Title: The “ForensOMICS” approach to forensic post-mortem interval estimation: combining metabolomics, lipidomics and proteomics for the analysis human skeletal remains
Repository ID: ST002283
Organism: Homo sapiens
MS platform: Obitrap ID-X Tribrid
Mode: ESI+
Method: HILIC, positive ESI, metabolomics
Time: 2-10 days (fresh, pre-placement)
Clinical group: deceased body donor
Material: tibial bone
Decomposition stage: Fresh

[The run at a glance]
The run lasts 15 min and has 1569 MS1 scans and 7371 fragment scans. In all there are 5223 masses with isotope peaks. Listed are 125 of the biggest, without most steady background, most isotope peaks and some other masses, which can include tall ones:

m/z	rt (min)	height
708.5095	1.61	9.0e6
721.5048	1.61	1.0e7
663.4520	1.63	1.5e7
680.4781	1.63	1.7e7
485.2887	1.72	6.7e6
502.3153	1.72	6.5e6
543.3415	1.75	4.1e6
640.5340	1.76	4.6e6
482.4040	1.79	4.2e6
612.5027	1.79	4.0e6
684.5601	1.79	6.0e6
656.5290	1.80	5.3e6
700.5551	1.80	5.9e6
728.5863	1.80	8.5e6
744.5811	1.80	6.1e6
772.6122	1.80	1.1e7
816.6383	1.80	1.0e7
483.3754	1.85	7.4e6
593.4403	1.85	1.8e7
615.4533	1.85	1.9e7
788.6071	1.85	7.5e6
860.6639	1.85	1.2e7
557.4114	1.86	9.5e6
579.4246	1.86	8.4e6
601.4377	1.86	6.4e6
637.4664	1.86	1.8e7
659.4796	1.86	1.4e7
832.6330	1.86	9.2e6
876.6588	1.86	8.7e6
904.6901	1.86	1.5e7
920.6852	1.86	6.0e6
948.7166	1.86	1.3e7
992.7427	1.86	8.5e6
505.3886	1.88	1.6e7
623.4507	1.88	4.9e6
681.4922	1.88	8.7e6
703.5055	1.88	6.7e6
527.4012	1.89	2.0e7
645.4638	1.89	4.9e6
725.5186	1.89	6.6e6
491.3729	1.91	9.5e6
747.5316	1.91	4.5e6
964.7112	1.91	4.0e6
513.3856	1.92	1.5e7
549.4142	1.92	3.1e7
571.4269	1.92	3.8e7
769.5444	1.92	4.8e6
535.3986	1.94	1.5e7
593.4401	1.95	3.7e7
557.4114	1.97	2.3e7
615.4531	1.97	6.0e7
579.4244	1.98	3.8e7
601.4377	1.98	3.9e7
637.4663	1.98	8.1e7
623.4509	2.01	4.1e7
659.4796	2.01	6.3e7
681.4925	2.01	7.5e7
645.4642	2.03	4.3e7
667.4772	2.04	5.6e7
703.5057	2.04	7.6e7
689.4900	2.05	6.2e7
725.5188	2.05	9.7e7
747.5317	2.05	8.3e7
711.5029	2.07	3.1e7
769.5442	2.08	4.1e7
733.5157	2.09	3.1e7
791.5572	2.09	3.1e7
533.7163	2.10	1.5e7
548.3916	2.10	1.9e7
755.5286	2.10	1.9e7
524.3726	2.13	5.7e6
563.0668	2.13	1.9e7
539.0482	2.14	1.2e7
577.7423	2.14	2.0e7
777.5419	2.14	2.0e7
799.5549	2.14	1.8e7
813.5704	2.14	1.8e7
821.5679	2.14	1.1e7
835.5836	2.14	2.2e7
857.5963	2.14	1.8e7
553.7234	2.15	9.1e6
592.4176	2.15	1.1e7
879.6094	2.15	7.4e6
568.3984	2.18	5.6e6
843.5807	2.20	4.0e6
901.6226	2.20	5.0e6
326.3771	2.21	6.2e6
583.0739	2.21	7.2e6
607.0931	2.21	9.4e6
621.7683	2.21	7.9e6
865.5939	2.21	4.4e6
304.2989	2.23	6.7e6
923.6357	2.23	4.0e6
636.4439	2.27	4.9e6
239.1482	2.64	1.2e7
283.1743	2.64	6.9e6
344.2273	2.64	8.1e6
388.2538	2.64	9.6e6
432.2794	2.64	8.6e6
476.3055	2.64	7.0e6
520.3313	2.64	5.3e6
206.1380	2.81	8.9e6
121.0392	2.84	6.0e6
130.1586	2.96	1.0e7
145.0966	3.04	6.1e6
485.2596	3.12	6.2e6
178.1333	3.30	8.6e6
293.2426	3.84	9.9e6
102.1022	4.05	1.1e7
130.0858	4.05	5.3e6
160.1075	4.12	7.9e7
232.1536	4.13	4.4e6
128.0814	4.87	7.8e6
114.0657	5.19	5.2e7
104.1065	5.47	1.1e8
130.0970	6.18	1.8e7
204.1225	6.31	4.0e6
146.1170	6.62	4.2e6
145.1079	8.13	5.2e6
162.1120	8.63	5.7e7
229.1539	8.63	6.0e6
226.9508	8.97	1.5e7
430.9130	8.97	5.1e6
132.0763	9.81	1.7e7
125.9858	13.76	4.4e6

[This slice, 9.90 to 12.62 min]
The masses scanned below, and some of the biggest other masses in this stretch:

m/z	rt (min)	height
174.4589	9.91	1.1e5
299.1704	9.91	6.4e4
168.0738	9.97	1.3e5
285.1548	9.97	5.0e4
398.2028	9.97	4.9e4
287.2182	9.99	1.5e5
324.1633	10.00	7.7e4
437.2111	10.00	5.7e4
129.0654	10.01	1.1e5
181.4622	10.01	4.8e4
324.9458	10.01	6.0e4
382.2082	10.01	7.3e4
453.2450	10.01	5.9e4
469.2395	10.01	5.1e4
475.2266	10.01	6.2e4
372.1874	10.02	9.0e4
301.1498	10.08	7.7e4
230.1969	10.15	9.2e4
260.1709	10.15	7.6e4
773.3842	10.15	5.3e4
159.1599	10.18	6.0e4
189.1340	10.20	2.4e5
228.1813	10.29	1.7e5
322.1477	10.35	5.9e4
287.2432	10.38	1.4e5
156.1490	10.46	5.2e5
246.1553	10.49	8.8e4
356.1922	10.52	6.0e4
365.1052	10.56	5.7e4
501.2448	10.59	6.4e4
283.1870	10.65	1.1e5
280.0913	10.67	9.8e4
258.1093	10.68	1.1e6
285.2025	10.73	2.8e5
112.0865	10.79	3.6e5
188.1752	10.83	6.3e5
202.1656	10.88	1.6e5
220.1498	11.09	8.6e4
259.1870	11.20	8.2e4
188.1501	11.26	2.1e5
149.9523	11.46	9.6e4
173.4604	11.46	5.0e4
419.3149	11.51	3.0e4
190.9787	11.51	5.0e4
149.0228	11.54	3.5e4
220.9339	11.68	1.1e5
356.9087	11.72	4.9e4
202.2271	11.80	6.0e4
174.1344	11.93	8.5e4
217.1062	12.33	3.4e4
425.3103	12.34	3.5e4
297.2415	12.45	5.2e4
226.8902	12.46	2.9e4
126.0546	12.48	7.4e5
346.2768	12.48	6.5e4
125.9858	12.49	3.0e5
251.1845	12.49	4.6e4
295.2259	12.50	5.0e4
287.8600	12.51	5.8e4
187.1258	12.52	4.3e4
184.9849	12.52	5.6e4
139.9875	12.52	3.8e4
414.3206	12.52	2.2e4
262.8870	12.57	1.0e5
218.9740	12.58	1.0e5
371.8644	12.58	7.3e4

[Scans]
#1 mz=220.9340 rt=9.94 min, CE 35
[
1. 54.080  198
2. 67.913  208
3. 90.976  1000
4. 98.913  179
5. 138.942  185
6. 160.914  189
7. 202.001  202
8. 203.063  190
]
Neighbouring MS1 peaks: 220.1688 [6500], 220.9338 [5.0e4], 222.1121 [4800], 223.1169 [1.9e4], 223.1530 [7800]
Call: Reads as inorganic or metal-containing ion. Estimated probability 0.65.

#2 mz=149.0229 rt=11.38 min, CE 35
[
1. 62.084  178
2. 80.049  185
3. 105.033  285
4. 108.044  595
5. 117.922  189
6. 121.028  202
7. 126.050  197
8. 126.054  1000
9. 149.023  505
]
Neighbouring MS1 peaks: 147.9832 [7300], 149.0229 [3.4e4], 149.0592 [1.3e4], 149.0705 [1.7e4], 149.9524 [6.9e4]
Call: Ion formula C8H5O3+; adduct and structure open. A better scan would help confirm this. Some main peaks are unassigned, so the spectrum may be mixed.

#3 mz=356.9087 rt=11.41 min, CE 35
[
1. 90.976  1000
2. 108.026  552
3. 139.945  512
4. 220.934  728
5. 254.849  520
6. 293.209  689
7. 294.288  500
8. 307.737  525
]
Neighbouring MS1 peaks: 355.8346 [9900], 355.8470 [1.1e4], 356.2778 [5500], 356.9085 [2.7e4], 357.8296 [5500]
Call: Reads as inorganic or metal-containing ion. Estimated probability 0.65.

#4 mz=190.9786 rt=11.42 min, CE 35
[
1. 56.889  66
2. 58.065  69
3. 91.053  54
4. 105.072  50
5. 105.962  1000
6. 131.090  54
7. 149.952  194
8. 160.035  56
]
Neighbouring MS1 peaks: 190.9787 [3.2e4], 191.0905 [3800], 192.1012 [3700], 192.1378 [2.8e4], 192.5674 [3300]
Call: Reads as inorganic or metal-containing ion. Estimated probability 0.80.

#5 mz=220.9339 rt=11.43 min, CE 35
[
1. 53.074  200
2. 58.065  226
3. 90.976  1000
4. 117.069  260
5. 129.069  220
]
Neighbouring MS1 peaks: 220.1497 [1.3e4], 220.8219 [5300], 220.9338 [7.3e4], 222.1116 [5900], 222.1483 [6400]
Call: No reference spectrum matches. Formula: undetermined.

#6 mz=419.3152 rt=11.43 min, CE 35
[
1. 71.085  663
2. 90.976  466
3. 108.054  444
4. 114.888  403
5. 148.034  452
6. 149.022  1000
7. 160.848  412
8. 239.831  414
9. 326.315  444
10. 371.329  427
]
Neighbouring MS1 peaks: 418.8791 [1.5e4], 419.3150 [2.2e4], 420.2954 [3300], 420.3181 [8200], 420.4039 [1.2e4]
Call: Ion formula C26H43O4+; adduct and structure open. A better scan would help confirm this. Some main peaks are unassigned, so the spectrum may be mixed.

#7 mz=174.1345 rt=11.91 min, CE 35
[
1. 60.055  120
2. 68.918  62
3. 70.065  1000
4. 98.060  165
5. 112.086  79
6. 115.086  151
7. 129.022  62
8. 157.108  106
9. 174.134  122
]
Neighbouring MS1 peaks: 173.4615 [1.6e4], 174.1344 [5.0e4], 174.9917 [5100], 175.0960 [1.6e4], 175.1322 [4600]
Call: Likely formula C6H15N5O ([M+H]+, ion C6H16N5O+). Estimated probability 0.99.
Annotated peaks: 174.134 C6H16N5O+ precursor; 157.108 C6H13N4O+ loss of NH3; 115.086 C5H11N2O+ loss of CH5N3; 112.086 C5H10N3+ loss of CH6N2O; 70.065 C4H8N+
Candidates for C6H15N5O [M+H]+, with the chance of each: 44% 2-amino-5-carbamimidamidopentanimidic acid, N=C(N)NCCCC(N)C(N)=O; 56% none of these

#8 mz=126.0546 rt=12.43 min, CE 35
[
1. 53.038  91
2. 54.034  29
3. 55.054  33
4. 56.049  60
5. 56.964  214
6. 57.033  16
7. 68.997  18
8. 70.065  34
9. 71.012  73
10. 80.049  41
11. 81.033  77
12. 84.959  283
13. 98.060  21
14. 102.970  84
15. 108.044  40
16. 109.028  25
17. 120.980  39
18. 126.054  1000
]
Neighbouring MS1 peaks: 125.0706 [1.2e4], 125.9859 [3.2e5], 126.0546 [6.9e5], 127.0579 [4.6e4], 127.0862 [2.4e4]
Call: Likely formula C6H7NO2 ([M+H]+, ion C6H8NO2+).

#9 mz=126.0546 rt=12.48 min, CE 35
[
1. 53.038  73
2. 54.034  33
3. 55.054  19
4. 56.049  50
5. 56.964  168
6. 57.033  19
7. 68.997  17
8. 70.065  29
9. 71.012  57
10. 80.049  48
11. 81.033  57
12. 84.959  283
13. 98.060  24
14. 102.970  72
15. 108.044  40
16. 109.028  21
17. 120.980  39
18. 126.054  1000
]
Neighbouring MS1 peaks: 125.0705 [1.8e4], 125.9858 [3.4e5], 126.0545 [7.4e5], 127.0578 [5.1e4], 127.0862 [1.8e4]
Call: Likely formula C6H7NO2 ([M+H]+, ion C6H8NO2+).

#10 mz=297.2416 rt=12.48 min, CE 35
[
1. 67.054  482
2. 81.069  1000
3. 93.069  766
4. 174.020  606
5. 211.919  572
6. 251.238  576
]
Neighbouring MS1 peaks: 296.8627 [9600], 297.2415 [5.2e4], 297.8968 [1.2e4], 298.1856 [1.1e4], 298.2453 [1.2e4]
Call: Tentative composition C18H33O3+. Estimated probability 0.86.
Annotated peaks: 93.069 C7H9+; 81.069 C6H9+; 67.054 C5H7+

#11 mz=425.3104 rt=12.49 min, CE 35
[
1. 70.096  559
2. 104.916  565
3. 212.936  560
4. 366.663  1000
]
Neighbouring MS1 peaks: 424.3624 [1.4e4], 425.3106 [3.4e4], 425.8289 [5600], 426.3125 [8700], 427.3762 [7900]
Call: Tentative composition C21H45O8+. A better scan would help confirm this. Some main peaks are unassigned, so the spectrum may be mixed.

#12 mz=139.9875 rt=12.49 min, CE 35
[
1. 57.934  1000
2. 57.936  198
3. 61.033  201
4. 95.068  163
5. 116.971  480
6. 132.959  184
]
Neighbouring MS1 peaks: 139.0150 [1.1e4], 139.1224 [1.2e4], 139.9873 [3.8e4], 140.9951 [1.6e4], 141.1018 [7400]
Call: Reads as inorganic or metal-containing ion. Estimated probability 0.65.

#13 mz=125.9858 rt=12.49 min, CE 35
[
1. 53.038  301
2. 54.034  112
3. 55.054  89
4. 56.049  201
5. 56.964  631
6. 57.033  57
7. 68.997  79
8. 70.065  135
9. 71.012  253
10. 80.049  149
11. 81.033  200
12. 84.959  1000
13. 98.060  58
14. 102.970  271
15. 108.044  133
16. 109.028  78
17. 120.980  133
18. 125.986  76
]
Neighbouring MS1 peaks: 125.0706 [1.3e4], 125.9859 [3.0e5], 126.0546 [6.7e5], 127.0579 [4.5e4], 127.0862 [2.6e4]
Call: Reads as calcium adduct ion (CaC3H4NO2+). Estimated probability 0.65. The spectrum may be mixed.

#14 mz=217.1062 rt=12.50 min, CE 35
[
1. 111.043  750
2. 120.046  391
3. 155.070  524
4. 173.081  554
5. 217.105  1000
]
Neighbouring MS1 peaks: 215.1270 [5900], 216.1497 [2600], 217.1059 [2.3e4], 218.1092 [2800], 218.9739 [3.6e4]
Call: Tentative composition C10H17O5+. A better scan would help confirm this. Estimated probability 0.84.
Annotated peaks: 217.105 C10H17O5+ precursor; 173.081 C8H13O4+ loss of C2H4O; 155.070 C8H11O3+ loss of C2H6O2; 111.043 C6H7O2+

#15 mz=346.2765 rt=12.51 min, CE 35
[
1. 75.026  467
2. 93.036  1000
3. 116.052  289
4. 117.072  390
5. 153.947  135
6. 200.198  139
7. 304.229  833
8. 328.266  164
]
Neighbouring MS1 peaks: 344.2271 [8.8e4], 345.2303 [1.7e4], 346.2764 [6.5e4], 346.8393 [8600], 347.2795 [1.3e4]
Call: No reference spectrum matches. Formula candidates: C19H40NO2S+, score 0.48. Losses from the precursor: H2O to 328.266, C3H6 to 304.229.

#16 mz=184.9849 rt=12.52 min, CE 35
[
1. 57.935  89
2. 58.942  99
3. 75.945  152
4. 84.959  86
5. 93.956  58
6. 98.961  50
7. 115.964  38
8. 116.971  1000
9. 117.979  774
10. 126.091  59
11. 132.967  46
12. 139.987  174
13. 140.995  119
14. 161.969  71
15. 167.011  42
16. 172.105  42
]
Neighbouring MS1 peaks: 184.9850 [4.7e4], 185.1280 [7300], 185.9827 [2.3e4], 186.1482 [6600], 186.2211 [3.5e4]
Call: Reads as inorganic or metal-containing ion. Estimated probability 0.80.

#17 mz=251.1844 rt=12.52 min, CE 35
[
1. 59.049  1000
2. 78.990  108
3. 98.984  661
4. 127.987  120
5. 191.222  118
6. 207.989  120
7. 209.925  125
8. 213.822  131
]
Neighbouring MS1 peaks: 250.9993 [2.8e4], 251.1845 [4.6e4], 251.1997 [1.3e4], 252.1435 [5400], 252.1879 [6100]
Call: Tentative composition C12H27O5+. Some main peaks are unassigned, so the spectrum may be mixed.

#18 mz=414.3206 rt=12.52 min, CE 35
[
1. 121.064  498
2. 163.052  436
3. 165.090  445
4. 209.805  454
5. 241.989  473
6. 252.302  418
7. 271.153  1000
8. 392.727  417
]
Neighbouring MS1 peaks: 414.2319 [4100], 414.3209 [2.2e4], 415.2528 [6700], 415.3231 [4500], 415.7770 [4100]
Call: Tentative composition C23H44NO5+. A better scan would help confirm this.

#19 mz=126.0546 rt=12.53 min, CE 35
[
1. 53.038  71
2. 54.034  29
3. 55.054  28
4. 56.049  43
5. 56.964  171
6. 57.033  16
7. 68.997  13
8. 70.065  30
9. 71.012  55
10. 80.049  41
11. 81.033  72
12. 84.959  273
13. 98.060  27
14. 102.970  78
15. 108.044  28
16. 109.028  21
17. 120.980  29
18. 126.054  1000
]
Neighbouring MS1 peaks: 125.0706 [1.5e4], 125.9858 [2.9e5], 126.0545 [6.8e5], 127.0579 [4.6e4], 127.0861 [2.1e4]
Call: Likely formula C6H7NO2 ([M+H]+, ion C6H8NO2+).

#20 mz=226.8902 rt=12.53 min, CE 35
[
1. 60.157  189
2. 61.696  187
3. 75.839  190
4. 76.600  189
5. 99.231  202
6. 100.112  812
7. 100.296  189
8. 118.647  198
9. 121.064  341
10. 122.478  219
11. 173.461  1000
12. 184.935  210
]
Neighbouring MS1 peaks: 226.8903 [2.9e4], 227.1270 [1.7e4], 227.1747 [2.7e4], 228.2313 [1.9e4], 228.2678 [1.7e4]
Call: Reads as inorganic or metal-containing ion. A better scan would help confirm this. Estimated probability 0.78. The spectrum may be mixed.

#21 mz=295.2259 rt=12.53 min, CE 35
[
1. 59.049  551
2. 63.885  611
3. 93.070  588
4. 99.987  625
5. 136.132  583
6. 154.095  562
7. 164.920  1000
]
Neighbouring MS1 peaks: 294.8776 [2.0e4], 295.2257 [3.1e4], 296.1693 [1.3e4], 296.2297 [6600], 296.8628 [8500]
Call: Ion formula C18H31O3+; adduct and structure open. A better scan would help confirm this. Some main peaks are unassigned, so the spectrum may be mixed.

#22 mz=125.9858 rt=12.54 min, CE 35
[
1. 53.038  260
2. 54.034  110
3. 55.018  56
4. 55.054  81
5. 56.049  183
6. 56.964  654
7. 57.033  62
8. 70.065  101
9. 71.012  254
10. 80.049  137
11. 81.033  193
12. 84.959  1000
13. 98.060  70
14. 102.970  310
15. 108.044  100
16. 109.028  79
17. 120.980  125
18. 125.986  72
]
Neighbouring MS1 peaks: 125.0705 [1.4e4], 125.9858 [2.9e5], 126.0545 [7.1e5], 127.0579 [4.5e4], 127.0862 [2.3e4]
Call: Reads as calcium adduct ion (CaC3H4NO2+). Estimated probability 0.65. The spectrum may be mixed.

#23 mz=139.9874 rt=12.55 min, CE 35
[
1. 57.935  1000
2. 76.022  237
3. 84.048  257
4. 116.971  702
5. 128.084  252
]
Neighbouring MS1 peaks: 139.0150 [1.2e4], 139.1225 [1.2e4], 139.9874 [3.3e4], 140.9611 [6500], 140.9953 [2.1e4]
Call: Reads as inorganic or metal-containing ion. A better scan would help confirm this. Estimated probability 0.78.

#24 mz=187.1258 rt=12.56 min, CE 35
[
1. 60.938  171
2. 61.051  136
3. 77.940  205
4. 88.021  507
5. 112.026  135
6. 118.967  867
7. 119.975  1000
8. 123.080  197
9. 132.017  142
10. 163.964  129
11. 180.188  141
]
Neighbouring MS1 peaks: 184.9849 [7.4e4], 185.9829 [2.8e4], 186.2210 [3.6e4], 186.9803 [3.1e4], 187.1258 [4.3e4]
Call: Ion formula C9H19N2S+; adduct and structure open. A better scan would help confirm this. Some main peaks are unassigned, so the spectrum may be mixed.

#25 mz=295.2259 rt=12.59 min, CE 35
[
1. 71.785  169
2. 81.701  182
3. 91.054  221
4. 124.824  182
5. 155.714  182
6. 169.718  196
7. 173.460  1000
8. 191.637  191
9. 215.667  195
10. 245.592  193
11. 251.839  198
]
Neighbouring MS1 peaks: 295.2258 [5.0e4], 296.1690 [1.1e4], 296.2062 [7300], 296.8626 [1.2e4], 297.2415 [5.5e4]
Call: Tentative composition C18H31O3+. A better scan would help confirm this. Some main peaks are unassigned, so the spectrum may be mixed.

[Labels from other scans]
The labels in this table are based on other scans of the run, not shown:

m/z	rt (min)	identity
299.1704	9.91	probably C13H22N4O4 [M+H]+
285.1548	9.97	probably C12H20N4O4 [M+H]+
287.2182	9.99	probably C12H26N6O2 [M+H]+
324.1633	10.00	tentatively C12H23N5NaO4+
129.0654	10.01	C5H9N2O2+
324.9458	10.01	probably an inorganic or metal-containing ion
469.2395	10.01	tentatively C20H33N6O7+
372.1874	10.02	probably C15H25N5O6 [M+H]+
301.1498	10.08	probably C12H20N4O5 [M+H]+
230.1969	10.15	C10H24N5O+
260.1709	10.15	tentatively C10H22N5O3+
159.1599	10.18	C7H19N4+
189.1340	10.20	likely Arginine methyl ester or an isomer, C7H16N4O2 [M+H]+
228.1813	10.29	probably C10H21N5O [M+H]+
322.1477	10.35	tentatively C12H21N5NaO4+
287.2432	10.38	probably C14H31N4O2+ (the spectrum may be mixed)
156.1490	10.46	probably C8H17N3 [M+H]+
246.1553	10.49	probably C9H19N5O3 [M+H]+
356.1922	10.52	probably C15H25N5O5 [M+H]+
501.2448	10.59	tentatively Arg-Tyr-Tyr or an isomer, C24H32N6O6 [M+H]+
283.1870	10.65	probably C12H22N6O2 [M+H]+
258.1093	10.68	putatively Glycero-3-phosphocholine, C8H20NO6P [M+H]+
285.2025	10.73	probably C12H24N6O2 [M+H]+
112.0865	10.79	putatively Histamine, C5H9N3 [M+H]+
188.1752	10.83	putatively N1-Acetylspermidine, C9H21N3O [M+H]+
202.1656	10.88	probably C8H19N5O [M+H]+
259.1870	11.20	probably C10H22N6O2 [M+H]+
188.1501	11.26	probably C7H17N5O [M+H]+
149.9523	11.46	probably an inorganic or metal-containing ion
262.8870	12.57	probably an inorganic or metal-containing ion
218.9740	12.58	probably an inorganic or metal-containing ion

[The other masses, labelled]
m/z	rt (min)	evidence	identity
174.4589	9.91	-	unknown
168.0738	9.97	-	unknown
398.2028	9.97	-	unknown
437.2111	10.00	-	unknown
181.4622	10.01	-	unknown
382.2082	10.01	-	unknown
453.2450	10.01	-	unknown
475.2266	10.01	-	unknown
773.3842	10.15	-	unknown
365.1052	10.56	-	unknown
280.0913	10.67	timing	probably [M+Na]+ of the molecule that gives 258.1093 (putatively Glycero-3-phosphocholine)
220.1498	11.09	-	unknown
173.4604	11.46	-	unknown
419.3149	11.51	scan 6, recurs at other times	probably C26H43O4+ (the spectrum may be mixed) (perhaps background, or a peak's tail)
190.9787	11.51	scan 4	probably an inorganic or metal-containing ion
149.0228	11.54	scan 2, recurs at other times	probably C8H5O3+ (the spectrum may be mixed) (perhaps background, or a peak's tail)
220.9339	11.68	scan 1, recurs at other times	probably an inorganic or metal-containing ion (perhaps background, or a peak's tail)
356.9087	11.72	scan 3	probably an inorganic or metal-containing ion
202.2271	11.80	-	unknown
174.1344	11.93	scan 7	probably C6H15N5O [M+H]+
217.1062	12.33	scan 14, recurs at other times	tentatively C10H17O5+ (perhaps background, or a peak's tail)
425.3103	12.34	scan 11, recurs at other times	tentatively C21H45O8+ (the spectrum may be mixed) (perhaps background, or a peak's tail)
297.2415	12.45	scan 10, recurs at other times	tentatively C18H33O3+ (perhaps background, or a peak's tail)
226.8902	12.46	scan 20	probably an inorganic or metal-containing ion
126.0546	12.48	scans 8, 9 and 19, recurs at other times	probably C6H7NO2 [M+H]+ (perhaps background, or a peak's tail)
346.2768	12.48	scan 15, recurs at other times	unknown (perhaps background, or a peak's tail)
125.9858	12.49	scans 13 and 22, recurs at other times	probably a calcium adduct ion (perhaps background, or a peak's tail)
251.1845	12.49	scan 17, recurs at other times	tentatively C12H27O5+ (the spectrum may be mixed) (perhaps background, or a peak's tail)
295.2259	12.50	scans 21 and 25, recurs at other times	probably C18H31O3+ (the spectrum may be mixed) (perhaps background, or a peak's tail)
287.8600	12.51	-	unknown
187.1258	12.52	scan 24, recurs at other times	probably C9H19N2S+ (the spectrum may be mixed) (perhaps background, or a peak's tail)
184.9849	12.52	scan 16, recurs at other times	probably an inorganic or metal-containing ion (perhaps background, or a peak's tail)
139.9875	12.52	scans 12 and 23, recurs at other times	probably an inorganic or metal-containing ion (perhaps background, or a peak's tail)
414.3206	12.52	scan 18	tentatively C23H44NO5+
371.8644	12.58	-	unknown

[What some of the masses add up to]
- At 10.68 min, 2 masses probably come from one molecule, putatively Glycero-3-phosphocholine (C8H20NO6P): 258.1093 [M+H]+ and 280.0913 [M+Na]+.